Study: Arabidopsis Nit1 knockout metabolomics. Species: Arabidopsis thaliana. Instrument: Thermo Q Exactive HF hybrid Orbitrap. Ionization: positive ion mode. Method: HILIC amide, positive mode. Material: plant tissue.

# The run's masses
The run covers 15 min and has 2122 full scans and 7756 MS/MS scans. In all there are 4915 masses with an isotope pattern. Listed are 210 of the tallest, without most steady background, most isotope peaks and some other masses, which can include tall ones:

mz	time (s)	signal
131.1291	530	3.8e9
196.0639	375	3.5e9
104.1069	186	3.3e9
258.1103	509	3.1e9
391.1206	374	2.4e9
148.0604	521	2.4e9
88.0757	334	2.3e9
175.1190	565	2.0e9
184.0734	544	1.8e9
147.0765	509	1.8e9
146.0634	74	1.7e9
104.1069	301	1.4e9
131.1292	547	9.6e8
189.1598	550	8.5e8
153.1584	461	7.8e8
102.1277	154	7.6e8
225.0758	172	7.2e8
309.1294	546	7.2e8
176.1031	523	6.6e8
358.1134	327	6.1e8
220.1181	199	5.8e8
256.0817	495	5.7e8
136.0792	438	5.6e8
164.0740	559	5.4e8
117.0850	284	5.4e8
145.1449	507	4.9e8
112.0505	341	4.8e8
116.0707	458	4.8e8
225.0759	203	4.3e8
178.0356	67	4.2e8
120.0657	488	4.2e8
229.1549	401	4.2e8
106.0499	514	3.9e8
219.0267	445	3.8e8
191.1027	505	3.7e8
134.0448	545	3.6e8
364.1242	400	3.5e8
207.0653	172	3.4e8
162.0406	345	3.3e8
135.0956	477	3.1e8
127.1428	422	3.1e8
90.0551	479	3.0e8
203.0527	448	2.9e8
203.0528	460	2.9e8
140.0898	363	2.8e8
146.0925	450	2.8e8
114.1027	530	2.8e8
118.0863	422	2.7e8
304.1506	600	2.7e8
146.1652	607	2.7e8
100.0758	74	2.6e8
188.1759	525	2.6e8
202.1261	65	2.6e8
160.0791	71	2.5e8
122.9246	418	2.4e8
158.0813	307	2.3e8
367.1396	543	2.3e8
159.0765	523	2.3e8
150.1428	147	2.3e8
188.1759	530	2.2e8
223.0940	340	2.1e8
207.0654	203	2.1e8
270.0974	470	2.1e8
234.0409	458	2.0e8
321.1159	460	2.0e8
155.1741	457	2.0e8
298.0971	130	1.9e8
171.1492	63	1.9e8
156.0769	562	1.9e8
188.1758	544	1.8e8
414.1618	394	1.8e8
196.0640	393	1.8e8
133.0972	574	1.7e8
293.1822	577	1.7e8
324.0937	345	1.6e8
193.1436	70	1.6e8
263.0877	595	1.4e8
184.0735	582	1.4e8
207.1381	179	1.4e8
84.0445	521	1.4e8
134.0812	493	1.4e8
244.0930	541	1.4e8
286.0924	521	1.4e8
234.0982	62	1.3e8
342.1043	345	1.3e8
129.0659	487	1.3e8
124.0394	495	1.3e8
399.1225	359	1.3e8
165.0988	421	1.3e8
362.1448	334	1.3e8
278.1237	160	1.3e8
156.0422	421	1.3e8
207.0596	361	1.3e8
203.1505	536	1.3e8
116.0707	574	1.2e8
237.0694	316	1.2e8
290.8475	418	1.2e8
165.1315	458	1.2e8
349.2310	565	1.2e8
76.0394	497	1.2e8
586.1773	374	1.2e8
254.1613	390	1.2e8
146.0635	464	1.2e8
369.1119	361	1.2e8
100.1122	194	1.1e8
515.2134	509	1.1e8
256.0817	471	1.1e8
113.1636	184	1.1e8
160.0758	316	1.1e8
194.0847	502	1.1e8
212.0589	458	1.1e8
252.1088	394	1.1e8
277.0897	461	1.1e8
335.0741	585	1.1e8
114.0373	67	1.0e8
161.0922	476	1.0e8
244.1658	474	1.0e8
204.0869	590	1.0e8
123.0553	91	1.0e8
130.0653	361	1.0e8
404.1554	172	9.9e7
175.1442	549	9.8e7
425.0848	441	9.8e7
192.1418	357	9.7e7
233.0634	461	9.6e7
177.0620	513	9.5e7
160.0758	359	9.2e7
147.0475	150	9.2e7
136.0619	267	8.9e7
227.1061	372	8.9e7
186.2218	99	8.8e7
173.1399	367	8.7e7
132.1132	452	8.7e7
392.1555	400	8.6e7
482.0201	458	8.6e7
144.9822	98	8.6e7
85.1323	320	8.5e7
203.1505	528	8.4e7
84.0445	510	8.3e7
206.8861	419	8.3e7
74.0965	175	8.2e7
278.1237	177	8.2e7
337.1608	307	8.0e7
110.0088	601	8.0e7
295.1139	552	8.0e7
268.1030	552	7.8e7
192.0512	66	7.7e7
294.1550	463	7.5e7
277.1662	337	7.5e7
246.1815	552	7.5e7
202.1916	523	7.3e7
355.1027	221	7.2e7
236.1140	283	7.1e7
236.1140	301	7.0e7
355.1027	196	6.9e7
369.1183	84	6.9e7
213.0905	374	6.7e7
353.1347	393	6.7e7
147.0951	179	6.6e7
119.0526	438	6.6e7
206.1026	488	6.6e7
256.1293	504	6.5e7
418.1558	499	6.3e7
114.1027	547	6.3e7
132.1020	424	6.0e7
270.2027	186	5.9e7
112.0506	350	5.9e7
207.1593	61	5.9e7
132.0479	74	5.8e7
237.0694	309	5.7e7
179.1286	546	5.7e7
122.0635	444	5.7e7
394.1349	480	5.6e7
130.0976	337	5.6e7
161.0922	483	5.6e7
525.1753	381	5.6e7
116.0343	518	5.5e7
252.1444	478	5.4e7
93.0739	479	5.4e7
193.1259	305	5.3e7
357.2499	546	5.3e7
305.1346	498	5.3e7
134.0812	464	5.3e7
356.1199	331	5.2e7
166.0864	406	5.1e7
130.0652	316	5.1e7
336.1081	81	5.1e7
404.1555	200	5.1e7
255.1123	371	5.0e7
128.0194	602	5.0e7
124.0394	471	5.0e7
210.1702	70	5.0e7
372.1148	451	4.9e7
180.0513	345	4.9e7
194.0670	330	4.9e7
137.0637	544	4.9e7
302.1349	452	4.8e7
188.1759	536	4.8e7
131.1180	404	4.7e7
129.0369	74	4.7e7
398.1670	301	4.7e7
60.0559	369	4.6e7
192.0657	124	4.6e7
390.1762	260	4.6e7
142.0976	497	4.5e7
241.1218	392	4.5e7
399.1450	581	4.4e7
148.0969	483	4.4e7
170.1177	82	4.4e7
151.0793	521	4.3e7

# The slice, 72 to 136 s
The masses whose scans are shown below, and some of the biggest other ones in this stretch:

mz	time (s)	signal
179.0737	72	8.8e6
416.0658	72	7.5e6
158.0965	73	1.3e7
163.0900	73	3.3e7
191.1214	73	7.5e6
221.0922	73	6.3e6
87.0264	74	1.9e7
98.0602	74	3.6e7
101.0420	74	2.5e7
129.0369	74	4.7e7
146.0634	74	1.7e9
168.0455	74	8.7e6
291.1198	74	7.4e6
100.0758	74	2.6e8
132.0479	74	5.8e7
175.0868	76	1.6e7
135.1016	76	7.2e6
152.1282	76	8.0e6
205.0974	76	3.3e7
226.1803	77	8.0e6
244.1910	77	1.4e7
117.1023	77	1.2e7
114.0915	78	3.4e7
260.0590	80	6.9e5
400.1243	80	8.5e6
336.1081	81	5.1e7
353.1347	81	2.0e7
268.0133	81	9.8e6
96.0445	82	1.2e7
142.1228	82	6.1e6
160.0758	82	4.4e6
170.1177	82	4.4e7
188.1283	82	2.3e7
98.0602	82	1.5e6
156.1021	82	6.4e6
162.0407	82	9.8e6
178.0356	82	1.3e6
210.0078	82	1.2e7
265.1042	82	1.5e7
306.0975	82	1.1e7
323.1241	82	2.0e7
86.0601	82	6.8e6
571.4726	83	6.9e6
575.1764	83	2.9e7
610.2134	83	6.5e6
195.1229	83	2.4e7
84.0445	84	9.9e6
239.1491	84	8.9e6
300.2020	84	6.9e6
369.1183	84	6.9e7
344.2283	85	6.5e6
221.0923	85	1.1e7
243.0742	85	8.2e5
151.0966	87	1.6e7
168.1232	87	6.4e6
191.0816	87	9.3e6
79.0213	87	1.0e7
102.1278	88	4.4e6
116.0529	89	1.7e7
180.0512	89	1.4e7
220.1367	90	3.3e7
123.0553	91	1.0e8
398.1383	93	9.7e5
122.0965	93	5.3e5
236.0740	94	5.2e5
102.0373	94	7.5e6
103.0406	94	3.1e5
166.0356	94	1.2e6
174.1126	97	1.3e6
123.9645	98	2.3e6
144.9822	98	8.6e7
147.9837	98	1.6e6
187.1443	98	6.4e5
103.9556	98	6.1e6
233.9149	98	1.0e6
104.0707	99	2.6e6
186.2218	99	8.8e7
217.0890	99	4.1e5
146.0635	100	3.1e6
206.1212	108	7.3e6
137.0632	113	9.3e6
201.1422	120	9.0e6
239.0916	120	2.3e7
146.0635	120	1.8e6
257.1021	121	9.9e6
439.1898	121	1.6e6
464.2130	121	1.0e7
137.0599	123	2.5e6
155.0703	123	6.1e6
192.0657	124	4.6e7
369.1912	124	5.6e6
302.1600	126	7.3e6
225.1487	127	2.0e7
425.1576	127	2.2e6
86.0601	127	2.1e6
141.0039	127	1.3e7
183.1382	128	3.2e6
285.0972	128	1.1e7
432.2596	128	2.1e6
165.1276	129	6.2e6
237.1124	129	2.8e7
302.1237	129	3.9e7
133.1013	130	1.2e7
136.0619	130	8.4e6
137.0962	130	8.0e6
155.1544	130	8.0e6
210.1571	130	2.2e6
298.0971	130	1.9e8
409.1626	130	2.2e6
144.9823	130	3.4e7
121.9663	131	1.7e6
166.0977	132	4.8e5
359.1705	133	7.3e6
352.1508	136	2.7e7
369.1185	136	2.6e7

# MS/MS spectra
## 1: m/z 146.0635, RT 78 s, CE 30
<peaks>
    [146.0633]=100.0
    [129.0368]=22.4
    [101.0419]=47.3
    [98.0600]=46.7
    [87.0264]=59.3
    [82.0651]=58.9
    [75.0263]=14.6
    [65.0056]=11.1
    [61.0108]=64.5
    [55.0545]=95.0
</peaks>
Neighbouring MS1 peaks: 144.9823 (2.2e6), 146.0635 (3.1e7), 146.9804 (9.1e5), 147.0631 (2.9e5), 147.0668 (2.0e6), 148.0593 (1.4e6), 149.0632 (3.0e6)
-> Composition C6H12NOS+; not identified further. Estimated probability 1.00.
Assigned peaks:
- m/z 55.0545 C4H7+ (loss of C2H5NOS)
- m/z 61.0108 C2H5S+ (loss of C4H7NO)
- m/z 65.0056 CH5OS+ (loss of C5H7N)
- m/z 75.0263 C3H7S+ (loss of C3H5NO)
- m/z 82.0651 C5H8N+ (loss of CH4OS)
- m/z 87.0264 C4H7S+ (loss of C2H5NO)
- m/z 98.0600 C5H8NO+ (loss of CH4S)
- m/z 101.0419 C5H9S+ (loss of CH3NO)
- m/z 129.0368 C6H9OS+ (loss of NH3)
- m/z 146.0633 C6H12NOS+ (precursor)

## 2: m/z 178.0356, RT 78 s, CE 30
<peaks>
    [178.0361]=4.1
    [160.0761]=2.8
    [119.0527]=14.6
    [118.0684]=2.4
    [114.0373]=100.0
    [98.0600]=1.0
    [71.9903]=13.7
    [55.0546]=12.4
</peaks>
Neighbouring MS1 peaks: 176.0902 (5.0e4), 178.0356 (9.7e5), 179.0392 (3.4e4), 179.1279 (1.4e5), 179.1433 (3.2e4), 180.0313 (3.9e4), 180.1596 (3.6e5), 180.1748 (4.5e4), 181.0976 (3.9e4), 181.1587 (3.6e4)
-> Putatively sulforaphane (C6H11NOS2, [M+H]+): C(CCN=C=S)CS(C)=O No standard was run, so an isomer is possible.
Assigned peaks:
- m/z 55.0546 C4H7+
- m/z 71.9903 C2H2NS+
- m/z 114.0373 C5H8NS+ (loss of CH4OS)
- m/z 118.0684 C5H12NS+ (loss of COS)
- m/z 119.0527 C5H11OS+ (loss of CHNS)
- m/z 178.0361 C6H12NOS2+ (precursor)

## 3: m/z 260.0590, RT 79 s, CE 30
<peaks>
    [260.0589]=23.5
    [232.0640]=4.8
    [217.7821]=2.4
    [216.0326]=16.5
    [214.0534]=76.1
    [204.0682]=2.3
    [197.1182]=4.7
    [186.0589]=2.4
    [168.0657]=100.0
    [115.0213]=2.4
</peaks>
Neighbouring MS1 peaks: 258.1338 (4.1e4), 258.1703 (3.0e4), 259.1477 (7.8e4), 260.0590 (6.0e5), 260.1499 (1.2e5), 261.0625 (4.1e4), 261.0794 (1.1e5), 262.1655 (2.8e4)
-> Composition C10H14NO5S+; not identified further. Estimated probability 0.98.
Assigned peaks:
- m/z 168.0657 C8H10NO3+ (loss of C2H4O2S)
- m/z 214.0534 C9H12NO3S+ (loss of CH2O2)
- m/z 216.0326 C8H10NO4S+ (loss of C2H4O)
- m/z 232.0640 C9H14NO4S+ (loss of CO)
- m/z 260.0589 C10H14NO5S+ (precursor)

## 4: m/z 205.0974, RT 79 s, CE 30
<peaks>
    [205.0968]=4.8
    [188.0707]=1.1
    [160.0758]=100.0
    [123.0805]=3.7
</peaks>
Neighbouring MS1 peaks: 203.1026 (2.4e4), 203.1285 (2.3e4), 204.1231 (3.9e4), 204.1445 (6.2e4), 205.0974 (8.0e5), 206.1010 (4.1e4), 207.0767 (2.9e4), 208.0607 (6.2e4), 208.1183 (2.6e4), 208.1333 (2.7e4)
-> Likely formula C11H12N2O2 ([M+H]+, ion C11H13N2O2+). Estimated probability 0.97.
Assigned peaks:
- m/z 160.0758 C10H10NO+ (loss of CH3NO)
- m/z 205.0968 C11H13N2O2+ (precursor)

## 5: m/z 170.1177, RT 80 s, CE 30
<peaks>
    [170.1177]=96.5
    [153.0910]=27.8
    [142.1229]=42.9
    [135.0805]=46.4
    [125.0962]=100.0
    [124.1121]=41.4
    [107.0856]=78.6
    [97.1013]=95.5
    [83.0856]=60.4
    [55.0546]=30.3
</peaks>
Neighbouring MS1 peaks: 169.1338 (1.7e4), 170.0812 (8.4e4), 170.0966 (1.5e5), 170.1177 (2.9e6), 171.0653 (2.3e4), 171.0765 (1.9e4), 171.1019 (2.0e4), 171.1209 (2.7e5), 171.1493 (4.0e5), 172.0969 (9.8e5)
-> Composition C9H16NO2+; not identified further. Estimated probability 1.00.
Assigned peaks:
- m/z 55.0546 C4H7+
- m/z 83.0856 C6H11+ (loss of C3H5NO2)
- m/z 97.1013 C7H13+ (loss of C2H3NO2)
- m/z 107.0856 C8H11+ (loss of CH5NO2)
- m/z 124.1121 C8H14N+ (loss of CH2O2)
- m/z 125.0962 C8H13O+ (loss of CH3NO)
- m/z 135.0805 C9H11O+ (loss of H2O + NH3)
- m/z 142.1229 C8H16NO+ (loss of CO)
- m/z 153.0910 C9H13O2+ (loss of NH3)
- m/z 170.1177 C9H16NO2+ (precursor)

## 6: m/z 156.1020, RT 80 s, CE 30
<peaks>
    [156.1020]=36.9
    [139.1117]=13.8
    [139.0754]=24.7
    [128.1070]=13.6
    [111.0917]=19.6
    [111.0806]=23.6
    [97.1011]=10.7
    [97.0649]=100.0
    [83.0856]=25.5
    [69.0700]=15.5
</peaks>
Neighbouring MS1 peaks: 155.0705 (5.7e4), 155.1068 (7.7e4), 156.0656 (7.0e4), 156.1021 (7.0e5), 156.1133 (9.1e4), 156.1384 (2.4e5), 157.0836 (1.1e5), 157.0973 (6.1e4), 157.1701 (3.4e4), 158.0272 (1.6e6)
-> [M+H]+ of C8H13NO2; best candidate, uncertain: Bemegride, CCC1(C)CC(=O)NC(=O)C1. Estimated probability 0.58.
Chance of each structure for C8H13NO2 [M+H]+:
- Bemegride, CCC1(C)CC(=O)NC(=O)C1: 0.58
- 4-propan-2-ylpiperidine-2,6-dione, CC(C)C1CC(=O)NC(=O)C1: 0.07
- 3-ethyl-4-methylpiperidine-2,6-dione, CCC1C(=O)NC(=O)CC1C: 0.04
- 4,4-dimethylazepane-2,7-dione, CC1(C)CCC(=O)NC(=O)C1: 0.03
- none of these: 0.28
Assigned peaks:
- m/z 69.0700 C5H9+ (loss of C3H5NO2)
- m/z 83.0856 C6H11+ (loss of C2H3NO2)
- m/z 97.0649 C6H9O+ (loss of C2H5NO)
- m/z 97.1011 C7H13+ (loss of CHNO2)
- m/z 111.0806 C7H11O+ (loss of CH3NO)
- m/z 128.1070 C7H14NO+ (loss of CO)
- m/z 139.0754 C8H11O2+ (loss of NH3)
- m/z 156.1020 C8H14NO2+ (precursor)

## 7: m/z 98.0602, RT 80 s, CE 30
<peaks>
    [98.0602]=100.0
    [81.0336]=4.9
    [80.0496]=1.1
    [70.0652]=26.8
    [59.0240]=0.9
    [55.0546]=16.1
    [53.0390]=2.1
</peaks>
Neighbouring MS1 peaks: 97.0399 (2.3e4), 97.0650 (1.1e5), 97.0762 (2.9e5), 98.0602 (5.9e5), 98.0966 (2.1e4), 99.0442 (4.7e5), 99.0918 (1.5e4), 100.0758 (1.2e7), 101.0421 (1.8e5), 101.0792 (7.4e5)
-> Composition C5H8NO+; not identified further. May be an in-source fragment. Estimated probability 1.00.
Assigned peaks:
- m/z 53.0390 C4H5+ (loss of CH3NO)
- m/z 55.0546 C4H7+ (loss of HNCO)
- m/z 70.0652 C4H8N+ (loss of CO)
- m/z 80.0496 C5H6N+ (loss of H2O)
- m/z 81.0336 C5H5O+ (loss of NH3)
- m/z 98.0602 C5H8NO+ (precursor)

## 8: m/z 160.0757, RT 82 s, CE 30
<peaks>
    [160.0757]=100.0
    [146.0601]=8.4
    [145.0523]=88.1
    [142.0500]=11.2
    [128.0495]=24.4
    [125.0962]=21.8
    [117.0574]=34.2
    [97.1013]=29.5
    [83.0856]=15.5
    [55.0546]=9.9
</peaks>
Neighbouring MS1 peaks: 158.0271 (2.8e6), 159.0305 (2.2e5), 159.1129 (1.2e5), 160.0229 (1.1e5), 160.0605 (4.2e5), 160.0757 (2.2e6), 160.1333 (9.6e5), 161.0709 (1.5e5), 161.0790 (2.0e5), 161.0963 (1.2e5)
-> Composition C10H10NO+; not identified further. May be an in-source fragment. Estimated probability 0.99.
Assigned peaks:
- m/z 55.0546 C4H7+
- m/z 117.0574 C8H7N+•
- m/z 128.0495 C9H6N+ (loss of CH4O)
- m/z 145.0523 C9H7NO+•
- m/z 146.0601 C9H8NO+ (loss of CH2)
- m/z 160.0757 C10H10NO+ (precursor)

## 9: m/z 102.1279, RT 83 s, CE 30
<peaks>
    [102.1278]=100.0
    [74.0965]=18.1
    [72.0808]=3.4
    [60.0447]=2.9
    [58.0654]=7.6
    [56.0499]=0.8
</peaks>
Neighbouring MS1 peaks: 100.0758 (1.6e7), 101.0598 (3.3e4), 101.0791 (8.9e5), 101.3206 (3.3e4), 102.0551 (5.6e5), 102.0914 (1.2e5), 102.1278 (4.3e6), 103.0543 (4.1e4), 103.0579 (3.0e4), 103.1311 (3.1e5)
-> Likely formula C6H15N ([M+H]+, ion C6H16N+). Estimated probability 0.92.
Chance of each structure for C6H15N [M+H]+:
- Triethylamine, CCN(CC)CC: 0.45
- none of these: 0.55
Assigned peaks:
- m/z 58.0654 C3H8N+ (loss of C3H8)
- m/z 72.0808 C4H10N+ (loss of C2H6)
- m/z 74.0965 C4H12N+ (loss of C2H4)
- m/z 102.1278 C6H16N+ (precursor)

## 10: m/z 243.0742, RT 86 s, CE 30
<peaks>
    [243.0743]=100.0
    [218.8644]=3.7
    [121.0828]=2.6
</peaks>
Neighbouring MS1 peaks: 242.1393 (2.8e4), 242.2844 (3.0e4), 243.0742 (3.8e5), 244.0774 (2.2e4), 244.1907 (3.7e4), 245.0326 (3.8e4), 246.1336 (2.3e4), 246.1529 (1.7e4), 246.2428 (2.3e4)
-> Composition C11H12N2NaO3+; not identified further. Another ion of the same compound would help confirm this.

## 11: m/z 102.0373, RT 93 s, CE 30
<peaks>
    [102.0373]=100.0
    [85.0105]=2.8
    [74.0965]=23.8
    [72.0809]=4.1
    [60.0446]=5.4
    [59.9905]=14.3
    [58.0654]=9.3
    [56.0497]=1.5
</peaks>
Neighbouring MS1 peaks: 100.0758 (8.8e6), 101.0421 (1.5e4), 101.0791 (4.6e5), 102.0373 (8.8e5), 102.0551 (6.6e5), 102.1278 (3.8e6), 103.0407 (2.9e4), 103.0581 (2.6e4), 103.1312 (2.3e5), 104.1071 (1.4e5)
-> Likely formula C4H7NS ([M+H]+, ion C4H8NS+). The spectrum may be mixed.

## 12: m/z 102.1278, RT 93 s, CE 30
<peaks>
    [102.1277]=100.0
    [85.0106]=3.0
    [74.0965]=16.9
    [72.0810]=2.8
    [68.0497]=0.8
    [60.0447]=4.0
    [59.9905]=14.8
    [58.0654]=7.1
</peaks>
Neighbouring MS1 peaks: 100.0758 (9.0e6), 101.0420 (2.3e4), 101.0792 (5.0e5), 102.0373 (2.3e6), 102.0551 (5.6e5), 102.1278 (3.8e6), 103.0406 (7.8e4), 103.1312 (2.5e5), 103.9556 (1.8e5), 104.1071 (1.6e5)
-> Likely Triethylamine, CCN(CC)CC (C6H15N, [M+H]+). Estimated probability 0.75.
Chance of each structure for C6H15N [M+H]+:
- Triethylamine, CCN(CC)CC: 0.75
- hexylamine, CCCCCCN: 0.04
- none of these: 0.21
Assigned peaks:
- m/z 58.0654 C3H8N+ (loss of C3H8)
- m/z 72.0810 C4H10N+ (loss of C2H6)
- m/z 74.0965 C4H12N+ (loss of C2H4)
- m/z 102.1277 C6H16N+ (precursor)

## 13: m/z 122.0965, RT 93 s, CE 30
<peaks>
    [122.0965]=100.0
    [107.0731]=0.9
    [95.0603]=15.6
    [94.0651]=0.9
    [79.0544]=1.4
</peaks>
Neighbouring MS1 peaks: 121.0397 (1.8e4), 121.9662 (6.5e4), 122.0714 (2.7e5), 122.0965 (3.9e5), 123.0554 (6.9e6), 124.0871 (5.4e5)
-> Tentative composition C8H12N+.

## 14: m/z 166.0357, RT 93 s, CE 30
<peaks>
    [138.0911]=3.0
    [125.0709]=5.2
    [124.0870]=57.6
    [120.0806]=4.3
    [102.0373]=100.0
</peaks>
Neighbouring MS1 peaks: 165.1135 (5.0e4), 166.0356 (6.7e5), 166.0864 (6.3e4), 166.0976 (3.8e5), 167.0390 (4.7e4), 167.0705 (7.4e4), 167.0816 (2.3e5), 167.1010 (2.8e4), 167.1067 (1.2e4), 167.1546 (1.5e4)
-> Tentative composition C5H12NOS2+. Estimated probability 0.57.
Chance of each structure for C5H11NOS2 [M+H]+:
- 4-methylsulfinylbutanethioamide, CS(=O)CCCC(N)=S: 0.19
- N-[3-[(R)-methylsulfinyl]propyl]methanethioamide, CS(=O)CCCNC=S: 0.04
- CCCNC(=S)[S+](C)[O-] (in silico): 0.03
- none of these: 0.74
Assigned peaks:
- m/z 102.0373 C4H8NS+ (loss of CH4OS)

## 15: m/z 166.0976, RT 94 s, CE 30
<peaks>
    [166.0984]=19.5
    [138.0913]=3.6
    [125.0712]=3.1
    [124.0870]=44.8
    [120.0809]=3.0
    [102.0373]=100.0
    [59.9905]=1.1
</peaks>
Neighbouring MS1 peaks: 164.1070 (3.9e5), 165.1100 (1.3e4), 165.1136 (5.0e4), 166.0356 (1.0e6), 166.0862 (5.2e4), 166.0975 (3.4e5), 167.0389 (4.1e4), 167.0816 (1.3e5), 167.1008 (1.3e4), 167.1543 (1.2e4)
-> Likely formula C8H11N3O ([M+H]+, ion C8H12N3O+). Some main peaks are unassigned, so the spectrum may be mixed. The spectrum may be mixed.

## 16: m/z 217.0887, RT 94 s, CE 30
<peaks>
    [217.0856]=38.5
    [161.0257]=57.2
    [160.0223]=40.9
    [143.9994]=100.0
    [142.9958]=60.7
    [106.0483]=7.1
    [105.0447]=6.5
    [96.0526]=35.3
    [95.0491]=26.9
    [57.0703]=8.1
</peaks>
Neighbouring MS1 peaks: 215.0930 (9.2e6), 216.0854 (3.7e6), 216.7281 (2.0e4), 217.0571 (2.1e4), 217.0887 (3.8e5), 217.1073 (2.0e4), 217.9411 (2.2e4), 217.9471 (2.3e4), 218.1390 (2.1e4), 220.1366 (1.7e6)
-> Likely magnesium adduct ion: MgC4H16N3O4Na+. Estimated probability 0.55.

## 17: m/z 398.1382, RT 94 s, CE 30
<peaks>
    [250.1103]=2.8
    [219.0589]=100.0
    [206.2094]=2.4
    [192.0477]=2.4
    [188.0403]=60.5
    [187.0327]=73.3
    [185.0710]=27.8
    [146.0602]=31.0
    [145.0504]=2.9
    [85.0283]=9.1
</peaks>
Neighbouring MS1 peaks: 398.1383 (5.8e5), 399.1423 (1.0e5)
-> Likely formula C17H20N2O6S ([M+NH4]+, ion C17H24N3O6S+). Estimated probability 0.81.
Assigned peaks:
- m/z 85.0283 C4H5O2+
- m/z 146.0602 C9H8NO+
- m/z 185.0710 C11H9N2O+
- m/z 187.0327 C10H7N2S+
- m/z 188.0403 C10H8N2S+•
- m/z 219.0589 C11H11N2OS+

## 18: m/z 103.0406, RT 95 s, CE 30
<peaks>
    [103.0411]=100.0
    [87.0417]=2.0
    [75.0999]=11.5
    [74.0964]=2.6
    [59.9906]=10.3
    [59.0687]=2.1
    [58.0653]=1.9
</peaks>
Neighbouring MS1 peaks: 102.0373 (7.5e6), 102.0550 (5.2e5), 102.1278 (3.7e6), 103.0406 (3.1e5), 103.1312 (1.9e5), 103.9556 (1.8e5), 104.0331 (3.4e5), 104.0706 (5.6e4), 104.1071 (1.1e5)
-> Composition C4H8NS+; not identified further. The selected precursor is its M+1 isotope peak.

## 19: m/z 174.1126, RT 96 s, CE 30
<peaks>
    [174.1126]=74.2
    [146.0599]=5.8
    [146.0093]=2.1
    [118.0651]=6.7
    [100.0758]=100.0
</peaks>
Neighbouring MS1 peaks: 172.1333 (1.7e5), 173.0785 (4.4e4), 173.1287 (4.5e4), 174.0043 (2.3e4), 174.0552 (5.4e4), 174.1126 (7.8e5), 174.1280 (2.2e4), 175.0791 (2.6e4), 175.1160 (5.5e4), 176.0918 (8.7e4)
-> Likely formula C8H15NO3 ([M+H]+, ion C8H16NO3+). Estimated probability 0.90.
Assigned peaks:
- m/z 100.0758 C5H10NO+ (loss of C3H6O2)
- m/z 174.1126 C8H16NO3+ (precursor)

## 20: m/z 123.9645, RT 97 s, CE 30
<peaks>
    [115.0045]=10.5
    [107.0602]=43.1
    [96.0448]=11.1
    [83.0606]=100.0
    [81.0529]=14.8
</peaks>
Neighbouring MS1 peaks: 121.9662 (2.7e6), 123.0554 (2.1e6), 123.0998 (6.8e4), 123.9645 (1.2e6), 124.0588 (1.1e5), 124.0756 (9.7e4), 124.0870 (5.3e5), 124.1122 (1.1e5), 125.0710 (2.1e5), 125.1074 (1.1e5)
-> No confident match or formula.

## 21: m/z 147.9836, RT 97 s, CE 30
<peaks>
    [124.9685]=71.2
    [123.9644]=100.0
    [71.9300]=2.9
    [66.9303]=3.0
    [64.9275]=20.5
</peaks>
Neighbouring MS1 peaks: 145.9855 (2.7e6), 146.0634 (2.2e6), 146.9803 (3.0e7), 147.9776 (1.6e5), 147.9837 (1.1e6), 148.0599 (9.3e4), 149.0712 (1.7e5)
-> Likely inorganic or metal-containing ion. Estimated probability 0.80.

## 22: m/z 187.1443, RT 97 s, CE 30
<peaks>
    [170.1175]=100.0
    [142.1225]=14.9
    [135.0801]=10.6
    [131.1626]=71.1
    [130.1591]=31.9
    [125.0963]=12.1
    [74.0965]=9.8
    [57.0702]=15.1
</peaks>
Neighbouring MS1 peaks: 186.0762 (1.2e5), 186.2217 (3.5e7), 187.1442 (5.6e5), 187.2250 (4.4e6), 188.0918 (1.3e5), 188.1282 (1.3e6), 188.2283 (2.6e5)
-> Tentative composition C9H19N2O2+. Estimated probability 0.83. The spectrum may be mixed.
Assigned peaks:
- m/z 57.0702 C4H9+
- m/z 74.0965 C4H12N+
- m/z 125.0963 C8H13O+ (loss of CH6N2O)
- m/z 142.1225 C8H16NO+ (loss of CH3NO)
- m/z 170.1175 C9H16NO2+ (loss of NH3)

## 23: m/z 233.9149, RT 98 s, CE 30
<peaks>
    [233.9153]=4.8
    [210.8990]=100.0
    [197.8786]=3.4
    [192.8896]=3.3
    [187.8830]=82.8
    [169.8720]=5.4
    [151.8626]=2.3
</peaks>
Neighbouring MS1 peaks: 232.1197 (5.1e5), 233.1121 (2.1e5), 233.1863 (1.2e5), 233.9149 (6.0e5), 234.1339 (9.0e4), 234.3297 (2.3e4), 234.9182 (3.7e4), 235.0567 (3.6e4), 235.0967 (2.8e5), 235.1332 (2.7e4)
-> Likely inorganic or metal-containing ion. Estimated probability 0.80.

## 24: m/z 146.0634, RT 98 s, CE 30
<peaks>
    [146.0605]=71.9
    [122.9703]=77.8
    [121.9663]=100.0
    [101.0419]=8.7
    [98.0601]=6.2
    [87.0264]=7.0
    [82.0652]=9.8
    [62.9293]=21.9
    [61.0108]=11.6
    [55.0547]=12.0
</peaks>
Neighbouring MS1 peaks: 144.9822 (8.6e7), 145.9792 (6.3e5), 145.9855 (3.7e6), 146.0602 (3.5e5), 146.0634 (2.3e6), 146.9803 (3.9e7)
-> Fragments with one fitting formula: 98.0601 C5H8NO+, 82.0652 C5H8N+, 55.0547 C4H7+. The spectrum may be mixed.

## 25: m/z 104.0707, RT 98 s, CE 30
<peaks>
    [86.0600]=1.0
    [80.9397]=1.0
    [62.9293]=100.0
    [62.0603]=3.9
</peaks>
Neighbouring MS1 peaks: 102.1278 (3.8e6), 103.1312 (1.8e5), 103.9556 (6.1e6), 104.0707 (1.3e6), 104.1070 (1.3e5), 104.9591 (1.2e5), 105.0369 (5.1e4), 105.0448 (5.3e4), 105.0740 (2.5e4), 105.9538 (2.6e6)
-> Tentative composition C4H10NO2+. Another ion of the same compound would help confirm this. Some main peaks are unassigned, so the spectrum may be mixed. The spectrum may be mixed.

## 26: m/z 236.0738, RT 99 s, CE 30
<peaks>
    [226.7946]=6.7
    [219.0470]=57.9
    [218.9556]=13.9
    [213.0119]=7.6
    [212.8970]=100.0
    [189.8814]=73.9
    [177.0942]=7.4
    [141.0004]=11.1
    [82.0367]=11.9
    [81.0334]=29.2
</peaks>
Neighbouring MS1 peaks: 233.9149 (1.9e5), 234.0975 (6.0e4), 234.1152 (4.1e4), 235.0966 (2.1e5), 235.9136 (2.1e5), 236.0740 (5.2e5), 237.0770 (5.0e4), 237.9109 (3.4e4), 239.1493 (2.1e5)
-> Tentative composition C12H14NO2S+. This scan alone may not settle the call. Some main peaks are unassigned, so the spectrum may be mixed.

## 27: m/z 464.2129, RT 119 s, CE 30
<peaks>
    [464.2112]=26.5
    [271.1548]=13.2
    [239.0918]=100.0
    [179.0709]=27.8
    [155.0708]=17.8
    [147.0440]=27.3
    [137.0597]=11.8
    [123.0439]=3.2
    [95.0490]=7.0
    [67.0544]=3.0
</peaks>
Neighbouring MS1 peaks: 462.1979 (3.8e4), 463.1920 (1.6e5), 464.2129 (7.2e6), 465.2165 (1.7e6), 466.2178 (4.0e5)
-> Tentative composition C20H34NO11+. Estimated probability 0.66.
Assigned peaks:
- m/z 95.0490 C6H7O+
- m/z 137.0597 C8H9O2+
- m/z 147.0440 C9H7O2+
- m/z 155.0708 C8H11O3+
- m/z 179.0709 C10H11O3+
- m/z 239.0918 C12H15O5+
- m/z 271.1548 C14H23O5+
- m/z 464.2112 C20H34NO11+ (precursor)

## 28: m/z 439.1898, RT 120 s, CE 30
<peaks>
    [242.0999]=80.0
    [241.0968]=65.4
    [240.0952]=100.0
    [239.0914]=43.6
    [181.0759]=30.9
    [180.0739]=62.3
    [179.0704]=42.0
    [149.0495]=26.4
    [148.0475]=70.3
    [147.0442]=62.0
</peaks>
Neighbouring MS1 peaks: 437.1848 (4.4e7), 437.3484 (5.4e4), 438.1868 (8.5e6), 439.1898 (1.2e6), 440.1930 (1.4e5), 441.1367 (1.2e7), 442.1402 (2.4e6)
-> Unknown.

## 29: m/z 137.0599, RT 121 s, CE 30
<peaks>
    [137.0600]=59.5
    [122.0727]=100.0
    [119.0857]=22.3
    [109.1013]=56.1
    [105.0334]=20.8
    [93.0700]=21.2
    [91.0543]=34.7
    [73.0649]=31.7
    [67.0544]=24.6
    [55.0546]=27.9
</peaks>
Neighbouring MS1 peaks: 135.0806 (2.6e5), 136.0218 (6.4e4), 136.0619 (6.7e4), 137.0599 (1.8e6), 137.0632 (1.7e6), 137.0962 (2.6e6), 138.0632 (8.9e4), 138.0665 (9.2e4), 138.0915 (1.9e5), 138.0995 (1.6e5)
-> Likely formula C8H8O2 ([M+H]+, ion C8H9O2+). The spectrum may be mixed.

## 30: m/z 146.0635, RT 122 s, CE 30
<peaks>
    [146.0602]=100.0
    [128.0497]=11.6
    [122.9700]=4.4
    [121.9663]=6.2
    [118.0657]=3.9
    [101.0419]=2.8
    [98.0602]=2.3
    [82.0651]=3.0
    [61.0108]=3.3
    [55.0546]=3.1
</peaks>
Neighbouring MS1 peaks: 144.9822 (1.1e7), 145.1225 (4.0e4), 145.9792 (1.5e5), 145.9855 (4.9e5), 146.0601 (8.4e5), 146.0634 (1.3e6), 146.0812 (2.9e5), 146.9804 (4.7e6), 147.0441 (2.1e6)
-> Fragments with one fitting formula: 98.0602 C5H8NO+, 82.0651 C5H8N+, 55.0546 C4H7+. The spectrum may be mixed.

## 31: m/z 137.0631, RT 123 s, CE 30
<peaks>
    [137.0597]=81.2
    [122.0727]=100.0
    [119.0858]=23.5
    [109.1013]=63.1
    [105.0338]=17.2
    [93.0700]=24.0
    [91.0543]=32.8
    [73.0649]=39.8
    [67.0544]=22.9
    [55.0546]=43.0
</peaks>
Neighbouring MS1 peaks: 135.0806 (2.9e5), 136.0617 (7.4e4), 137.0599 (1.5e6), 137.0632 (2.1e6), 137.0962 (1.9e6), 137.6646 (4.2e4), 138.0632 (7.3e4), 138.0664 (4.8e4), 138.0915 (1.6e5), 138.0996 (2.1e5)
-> Fragments with one fitting formula: 73.0649 C4H9O+. The spectrum may be mixed.

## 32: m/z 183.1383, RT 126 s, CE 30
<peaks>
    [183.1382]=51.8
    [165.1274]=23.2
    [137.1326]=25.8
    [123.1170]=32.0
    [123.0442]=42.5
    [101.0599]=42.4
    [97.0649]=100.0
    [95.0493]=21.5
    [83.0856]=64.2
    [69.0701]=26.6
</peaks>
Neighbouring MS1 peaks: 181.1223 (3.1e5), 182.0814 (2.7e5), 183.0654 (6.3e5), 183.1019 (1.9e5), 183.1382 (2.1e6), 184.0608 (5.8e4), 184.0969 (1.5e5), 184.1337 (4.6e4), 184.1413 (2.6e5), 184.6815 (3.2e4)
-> Likely formula C11H18O2 ([M+H]+, ion C11H19O2+). Estimated probability 0.82.
Assigned peaks:
- m/z 69.0701 C5H9+
- m/z 83.0856 C6H11+
- m/z 95.0493 C6H7O+ (loss of C5H12O)
- m/z 97.0649 C6H9O+ (loss of C5H10O)
- m/z 101.0599 C5H9O2+ (loss of C6H10)
- m/z 123.1170 C9H15+ (loss of C2H4O2)
- m/z 137.1326 C10H17+ (loss of CH2O2)
- m/z 165.1274 C11H17O+ (loss of H2O)
- m/z 183.1382 C11H19O2+ (precursor)

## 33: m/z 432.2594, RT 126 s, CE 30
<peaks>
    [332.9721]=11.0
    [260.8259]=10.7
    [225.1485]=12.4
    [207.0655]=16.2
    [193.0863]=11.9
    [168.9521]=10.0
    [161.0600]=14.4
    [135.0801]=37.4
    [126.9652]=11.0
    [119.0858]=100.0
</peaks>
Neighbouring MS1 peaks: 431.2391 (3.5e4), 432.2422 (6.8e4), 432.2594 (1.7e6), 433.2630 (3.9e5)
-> Tentative composition C21H38NO8+. Estimated probability 0.54.
Assigned peaks:
- m/z 119.0858 C9H11+
- m/z 135.0801 C9H11O+
- m/z 161.0600 C10H9O2+
- m/z 193.0863 C11H13O3+
- m/z 207.0655 C11H11O4+
- m/z 225.1485 C13H21O3+

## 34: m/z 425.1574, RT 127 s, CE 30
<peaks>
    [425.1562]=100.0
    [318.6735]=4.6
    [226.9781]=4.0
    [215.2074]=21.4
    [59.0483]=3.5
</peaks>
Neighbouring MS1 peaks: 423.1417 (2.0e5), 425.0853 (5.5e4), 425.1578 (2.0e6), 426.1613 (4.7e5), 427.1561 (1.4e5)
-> Composition C19H30KO8+; not identified further. Another ion of the same compound would help confirm this.

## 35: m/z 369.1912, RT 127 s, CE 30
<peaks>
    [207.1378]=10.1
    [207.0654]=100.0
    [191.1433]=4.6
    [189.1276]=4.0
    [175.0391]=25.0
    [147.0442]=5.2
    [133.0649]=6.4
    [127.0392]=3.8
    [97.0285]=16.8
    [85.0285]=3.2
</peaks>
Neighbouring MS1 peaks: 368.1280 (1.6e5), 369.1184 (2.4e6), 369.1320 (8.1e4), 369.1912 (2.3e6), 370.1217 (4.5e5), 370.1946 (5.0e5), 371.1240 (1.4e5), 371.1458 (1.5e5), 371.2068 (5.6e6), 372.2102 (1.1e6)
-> Tentative composition C19H29O7+. Estimated probability 0.81. The spectrum may be mixed.
Assigned peaks:
- m/z 97.0285 C5H5O2+
- m/z 133.0649 C9H9O+
- m/z 147.0442 C9H7O2+
- m/z 175.0391 C10H7O3+
- m/z 191.1433 C13H19O+
- m/z 207.0654 C11H11O4+
- m/z 207.1378 C13H19O2+

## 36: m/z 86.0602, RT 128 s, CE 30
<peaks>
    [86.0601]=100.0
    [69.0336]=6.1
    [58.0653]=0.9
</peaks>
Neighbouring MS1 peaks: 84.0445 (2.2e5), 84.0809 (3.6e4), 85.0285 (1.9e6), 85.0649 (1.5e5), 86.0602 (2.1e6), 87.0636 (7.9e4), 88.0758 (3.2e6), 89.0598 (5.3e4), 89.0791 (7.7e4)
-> Likely formula C4H7NO ([M+H]+, ion C4H8NO+). Estimated probability 0.87.
Assigned peaks:
- m/z 58.0653 C3H8N+ (loss of CO)
- m/z 69.0336 C4H5O+ (loss of NH3)
- m/z 86.0601 C4H8NO+ (precursor)

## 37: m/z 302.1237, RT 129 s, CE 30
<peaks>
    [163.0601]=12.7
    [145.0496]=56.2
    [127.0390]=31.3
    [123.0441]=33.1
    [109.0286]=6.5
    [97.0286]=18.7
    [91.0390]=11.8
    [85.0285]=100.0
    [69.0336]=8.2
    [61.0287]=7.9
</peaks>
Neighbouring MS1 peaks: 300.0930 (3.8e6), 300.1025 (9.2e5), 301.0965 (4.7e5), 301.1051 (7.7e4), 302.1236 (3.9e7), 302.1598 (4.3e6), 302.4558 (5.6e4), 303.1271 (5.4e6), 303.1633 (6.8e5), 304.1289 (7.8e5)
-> [M+NH4]+ of C13H16O7; probably Benzoyl-beta-D-glucoside, O=C(OC1OC(CO)C(O)C(O)C1O)c1ccccc1 or a near isomer. Estimated probability 0.71.
Assigned peaks:
- m/z 61.0287 C2H5O2+
- m/z 69.0336 C4H5O+
- m/z 85.0285 C4H5O2+
- m/z 91.0390 C3H7O3+
- m/z 97.0286 C5H5O2+
- m/z 109.0286 C6H5O2+
- m/z 123.0441 C7H7O2+
- m/z 127.0390 C6H7O3+
- m/z 145.0496 C6H9O4+
- m/z 163.0601 C6H11O5+

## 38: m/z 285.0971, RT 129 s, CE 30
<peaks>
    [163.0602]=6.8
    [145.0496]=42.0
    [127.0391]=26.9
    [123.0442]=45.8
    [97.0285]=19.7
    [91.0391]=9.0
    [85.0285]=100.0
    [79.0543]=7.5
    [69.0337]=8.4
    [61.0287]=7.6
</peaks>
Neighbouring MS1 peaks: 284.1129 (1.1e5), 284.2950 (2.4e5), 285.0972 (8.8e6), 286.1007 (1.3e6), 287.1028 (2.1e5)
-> Comes out with scan 37, and together they fit one molecule, C13H16O7, as [M+NH4]+ there and [M+H]+ here. Tentatively Benzoyl-beta-D-glucoside, O=C(OC1OC(CO)C(O)C(O)C1O)c1ccccc1 or a related isomer (C13H16O7, [M+H]+). Estimated probability 0.64. Class: Organooxygen compounds.
Assigned peaks:
- m/z 61.0287 C2H5O2+
- m/z 69.0337 C4H5O+
- m/z 79.0543 C6H7+
- m/z 85.0285 C4H5O2+
- m/z 91.0391 C3H7O3+
- m/z 97.0285 C5H5O2+
- m/z 123.0442 C7H7O2+
- m/z 127.0391 C6H7O3+
- m/z 145.0496 C6H9O4+
- m/z 163.0602 C6H11O5+

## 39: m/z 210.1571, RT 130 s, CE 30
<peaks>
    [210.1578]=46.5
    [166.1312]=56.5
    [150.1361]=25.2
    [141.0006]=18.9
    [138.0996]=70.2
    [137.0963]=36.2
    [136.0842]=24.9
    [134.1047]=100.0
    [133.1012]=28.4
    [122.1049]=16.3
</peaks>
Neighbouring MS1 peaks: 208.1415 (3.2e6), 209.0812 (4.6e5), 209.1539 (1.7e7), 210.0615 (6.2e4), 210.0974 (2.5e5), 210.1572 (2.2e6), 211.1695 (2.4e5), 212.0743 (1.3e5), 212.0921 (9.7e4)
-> Composition C13H21O2+; not identified further. The selected precursor is its M+1 isotope peak.

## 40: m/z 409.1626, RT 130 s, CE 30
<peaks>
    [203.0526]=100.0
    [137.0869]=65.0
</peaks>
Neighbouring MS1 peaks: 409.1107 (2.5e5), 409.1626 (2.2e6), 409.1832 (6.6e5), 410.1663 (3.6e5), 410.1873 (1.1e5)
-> Tentative composition C22H26NaO6+. This scan alone may not settle the call. Estimated probability 0.80.
Assigned peaks:
- m/z 203.0526 C6H12NaO6+

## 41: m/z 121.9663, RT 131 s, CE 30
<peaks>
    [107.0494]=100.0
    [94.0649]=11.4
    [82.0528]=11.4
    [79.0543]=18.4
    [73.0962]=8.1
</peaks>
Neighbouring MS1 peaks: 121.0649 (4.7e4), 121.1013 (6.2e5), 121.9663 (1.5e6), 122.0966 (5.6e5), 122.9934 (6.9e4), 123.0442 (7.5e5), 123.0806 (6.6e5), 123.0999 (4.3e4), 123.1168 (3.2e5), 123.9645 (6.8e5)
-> Unknown.

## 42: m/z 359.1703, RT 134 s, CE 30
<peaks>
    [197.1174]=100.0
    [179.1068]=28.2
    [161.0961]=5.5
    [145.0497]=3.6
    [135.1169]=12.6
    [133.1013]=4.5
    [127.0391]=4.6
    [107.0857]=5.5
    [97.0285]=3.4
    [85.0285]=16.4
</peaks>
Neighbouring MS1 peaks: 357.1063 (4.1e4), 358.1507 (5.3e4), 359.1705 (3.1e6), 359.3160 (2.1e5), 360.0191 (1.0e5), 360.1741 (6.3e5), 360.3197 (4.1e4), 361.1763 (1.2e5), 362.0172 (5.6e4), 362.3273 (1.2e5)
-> Tentatively CC1(C)CC(OC2OC(CO)C(O)C(O)C2O)CC2(C)OC(=O)C=C12 or a related isomer (C17H26O8, [M+H]+). Estimated probability 0.62.
Assigned peaks:
- m/z 85.0285 C4H5O2+
- m/z 107.0857 C8H11+
- m/z 127.0391 C6H7O3+
- m/z 133.1013 C10H13+
- m/z 135.1169 C10H15+
- m/z 161.0961 C11H13O+
- m/z 179.1068 C11H15O2+
- m/z 197.1174 C11H17O3+

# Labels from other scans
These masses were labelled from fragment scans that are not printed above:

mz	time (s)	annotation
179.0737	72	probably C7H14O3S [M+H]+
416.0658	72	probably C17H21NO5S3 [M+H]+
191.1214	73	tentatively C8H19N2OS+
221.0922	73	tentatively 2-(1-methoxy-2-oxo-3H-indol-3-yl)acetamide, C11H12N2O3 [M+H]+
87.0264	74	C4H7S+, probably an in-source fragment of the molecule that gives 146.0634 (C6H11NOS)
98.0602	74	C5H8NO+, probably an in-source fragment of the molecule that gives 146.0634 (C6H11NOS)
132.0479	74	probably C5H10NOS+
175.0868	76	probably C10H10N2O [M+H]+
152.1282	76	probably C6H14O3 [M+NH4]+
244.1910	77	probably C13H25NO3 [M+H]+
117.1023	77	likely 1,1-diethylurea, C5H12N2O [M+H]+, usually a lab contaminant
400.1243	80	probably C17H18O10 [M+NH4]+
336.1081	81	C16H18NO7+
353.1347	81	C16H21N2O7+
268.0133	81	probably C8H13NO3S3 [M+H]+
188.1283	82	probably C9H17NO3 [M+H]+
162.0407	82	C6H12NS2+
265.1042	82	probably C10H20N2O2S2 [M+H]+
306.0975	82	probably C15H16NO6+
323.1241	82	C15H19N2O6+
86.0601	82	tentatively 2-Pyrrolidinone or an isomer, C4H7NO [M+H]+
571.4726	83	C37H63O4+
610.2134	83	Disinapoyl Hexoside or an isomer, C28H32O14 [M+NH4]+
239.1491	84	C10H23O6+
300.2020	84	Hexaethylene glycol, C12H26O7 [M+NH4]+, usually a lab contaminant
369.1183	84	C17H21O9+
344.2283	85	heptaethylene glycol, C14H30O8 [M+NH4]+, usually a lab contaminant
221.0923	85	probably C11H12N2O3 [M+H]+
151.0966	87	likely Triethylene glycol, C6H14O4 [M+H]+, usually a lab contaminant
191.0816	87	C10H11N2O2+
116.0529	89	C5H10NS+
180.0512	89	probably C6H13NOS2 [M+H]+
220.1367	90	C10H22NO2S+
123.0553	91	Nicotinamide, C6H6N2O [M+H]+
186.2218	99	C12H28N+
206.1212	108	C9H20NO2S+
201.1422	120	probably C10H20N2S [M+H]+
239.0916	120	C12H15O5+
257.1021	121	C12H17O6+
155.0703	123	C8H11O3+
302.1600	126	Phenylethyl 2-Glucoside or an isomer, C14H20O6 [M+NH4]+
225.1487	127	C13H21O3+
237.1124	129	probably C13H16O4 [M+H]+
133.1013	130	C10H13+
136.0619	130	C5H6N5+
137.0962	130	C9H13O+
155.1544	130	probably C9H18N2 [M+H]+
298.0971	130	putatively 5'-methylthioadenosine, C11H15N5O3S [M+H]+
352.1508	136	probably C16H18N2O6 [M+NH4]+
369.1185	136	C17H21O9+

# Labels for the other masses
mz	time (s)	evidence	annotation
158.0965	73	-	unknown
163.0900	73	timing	probably [M+NH4]+ of the molecule that gives 146.0634 (C6H11NOS)
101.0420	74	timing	probably an in-source fragment of the molecule that gives 146.0634 (C6H11NOS)
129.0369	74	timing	probably [M+H-NH3]+ of the molecule that gives 146.0634 (C6H11NOS)
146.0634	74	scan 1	C6H12NOS+, which with 168.0455, 163.0900, 291.1198, 129.0369, 87.0264, 98.0602 and 101.0420 fits [M+H]+ of C6H11NOS
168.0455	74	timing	probably [M+Na]+ of the molecule that gives 146.0634 (C6H11NOS)
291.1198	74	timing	probably [2M+H]+ of the molecule that gives 146.0634 (C6H11NOS)
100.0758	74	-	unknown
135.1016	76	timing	probably [M+H]+ of the molecule that gives 152.1282 (C6H14O3)
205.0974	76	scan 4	probably C11H12N2O2 [M+H]+
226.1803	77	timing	probably [M+H-H2O]+ of the molecule that gives 244.1910 (C13H25NO3)
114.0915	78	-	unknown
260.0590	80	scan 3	C10H14NO5S+
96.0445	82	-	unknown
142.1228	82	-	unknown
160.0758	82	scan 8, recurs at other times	C10H10NO+ (perhaps background, or a peak's tail)
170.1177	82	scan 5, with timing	probably [M+H-H2O]+ of the molecule that gives 188.1283 (C9H17NO3)
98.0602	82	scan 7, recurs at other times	C5H8NO+ (perhaps background, or a peak's tail)
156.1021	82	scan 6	tentatively Bemegride, C8H13NO2 [M+H]+
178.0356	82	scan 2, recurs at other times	putatively sulforaphane, C6H11NOS2 [M+H]+ (perhaps background, or a peak's tail)
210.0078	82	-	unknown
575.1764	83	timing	probably [M+H-H2O]+ of the molecule that gives 610.2134 (Disinapoyl Hexoside or an isomer)
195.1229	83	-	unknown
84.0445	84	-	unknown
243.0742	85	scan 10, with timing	probably [M+Na]+ of the molecule that gives 221.0923 (C11H12N2O3)
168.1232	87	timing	probably [M+NH4]+ of the molecule that gives 151.0966 (likely Triethylene glycol), usually a lab contaminant
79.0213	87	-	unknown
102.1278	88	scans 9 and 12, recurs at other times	likely Triethylamine, C6H15N [M+H]+, usually a lab contaminant (perhaps background, or a peak's tail)
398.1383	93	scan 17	probably C17H20N2O6S [M+NH4]+
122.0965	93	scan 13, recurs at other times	tentatively C8H12N+ (perhaps background, or a peak's tail)
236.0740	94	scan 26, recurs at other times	tentatively C12H14NO2S+ (the spectrum may be mixed) (perhaps background, or a peak's tail)
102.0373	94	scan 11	probably C4H7NS [M+H]+ (the spectrum may be mixed)
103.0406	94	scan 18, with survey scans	probably an isotope peak of 102.0373
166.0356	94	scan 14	tentatively C5H12NOS2+
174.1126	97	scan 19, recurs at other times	probably C8H15NO3 [M+H]+ (perhaps background, or a peak's tail)
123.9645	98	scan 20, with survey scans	probably an isotope peak of 121.9663
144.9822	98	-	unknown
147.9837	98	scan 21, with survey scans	probably an isotope peak of 144.9822
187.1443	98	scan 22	tentatively C9H19N2O2+ (the spectrum may be mixed)
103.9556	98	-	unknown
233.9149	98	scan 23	probably an inorganic or metal-containing ion
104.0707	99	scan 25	tentatively C4H10NO2+ (the spectrum may be mixed)
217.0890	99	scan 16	probably a magnesium adduct ion
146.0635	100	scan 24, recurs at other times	unknown (perhaps background, or a peak's tail)
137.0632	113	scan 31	unknown
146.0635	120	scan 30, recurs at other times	unknown (perhaps background, or a peak's tail)
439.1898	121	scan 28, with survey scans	probably an isotope peak of 436.1817
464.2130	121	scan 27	tentatively C20H34NO11+
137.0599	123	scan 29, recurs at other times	probably C8H8O2 [M+H]+ (the spectrum may be mixed) (perhaps background, or a peak's tail)
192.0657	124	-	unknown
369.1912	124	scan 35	tentatively C19H29O7+ (the spectrum may be mixed)
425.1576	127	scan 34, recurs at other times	probably C19H30KO8+ (perhaps background, or a peak's tail)
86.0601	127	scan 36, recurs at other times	probably C4H7NO [M+H]+ (perhaps background, or a peak's tail)
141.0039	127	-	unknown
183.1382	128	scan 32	probably C11H18O2 [M+H]+
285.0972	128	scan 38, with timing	probably [M+H]+ of the molecule that gives 302.1237 (likely Benzoyl-beta-D-glucoside or an isomer)
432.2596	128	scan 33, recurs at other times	tentatively C21H38NO8+ (perhaps background, or a peak's tail)
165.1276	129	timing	probably [M+H-H2O]+ of the molecule that gives 183.1382 (C11H18O2)
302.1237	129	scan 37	likely Benzoyl-beta-D-glucoside or an isomer, C13H16O7 [M+NH4]+
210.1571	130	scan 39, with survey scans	probably an isotope peak of 209.1538
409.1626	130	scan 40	tentatively C22H26NaO6+
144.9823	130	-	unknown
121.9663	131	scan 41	unknown
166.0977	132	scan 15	probably C8H11N3O [M+H]+ (the spectrum may be mixed)
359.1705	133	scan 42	tentatively CC1(C)CC(OC2OC(CO)C(O)C(O)C2O)CC2(C)OC(=O)C=C12 or an isomer, C17H26O8 [M+H]+

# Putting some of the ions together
- At 74 s, 8 masses probably come from one molecule, C6H11NOS: 146.0634 [M+H]+, 168.0455 [M+Na]+, 163.0900 [M+NH4]+, 291.1198 [2M+H]+, 129.0369 [M+H-NH3]+, 87.0264 fragment, 98.0602 fragment and 101.0420 fragment.
- At 76 s, 2 masses probably come from one molecule, C6H14O3: 152.1282 [M+NH4]+ and 135.1016 [M+H]+.
- At 77 s, 2 masses probably come from one molecule, C13H25NO3: 244.1910 [M+H]+ and 226.1803 [M+H-H2O]+.
- At 82 s, 2 masses probably come from one molecule, C9H17NO3: 188.1283 [M+H]+ and 170.1177 [M+H-H2O]+.
- At 83 s, 2 masses probably come from one molecule, Disinapoyl Hexoside or an isomer (C28H32O14): 610.2134 [M+NH4]+ and 575.1764 [M+H-H2O]+.
- At 85 s, 2 masses probably come from one molecule, C11H12N2O3: 221.0923 [M+H]+ and 243.0742 [M+Na]+.
- At 87 s, 2 masses probably come from one molecule, likely Triethylene glycol (C6H14O4), usually a lab contaminant: 151.0966 [M+H]+ and 168.1232 [M+NH4]+.
- At 128 s, 2 masses probably come from one molecule, C11H18O2: 183.1382 [M+H]+ and 165.1276 [M+H-H2O]+.
- At 129 s, 2 masses probably come from one molecule, likely Benzoyl-beta-D-glucoside or an isomer (C13H16O7): 302.1237 [M+NH4]+ and 285.0972 [M+H]+.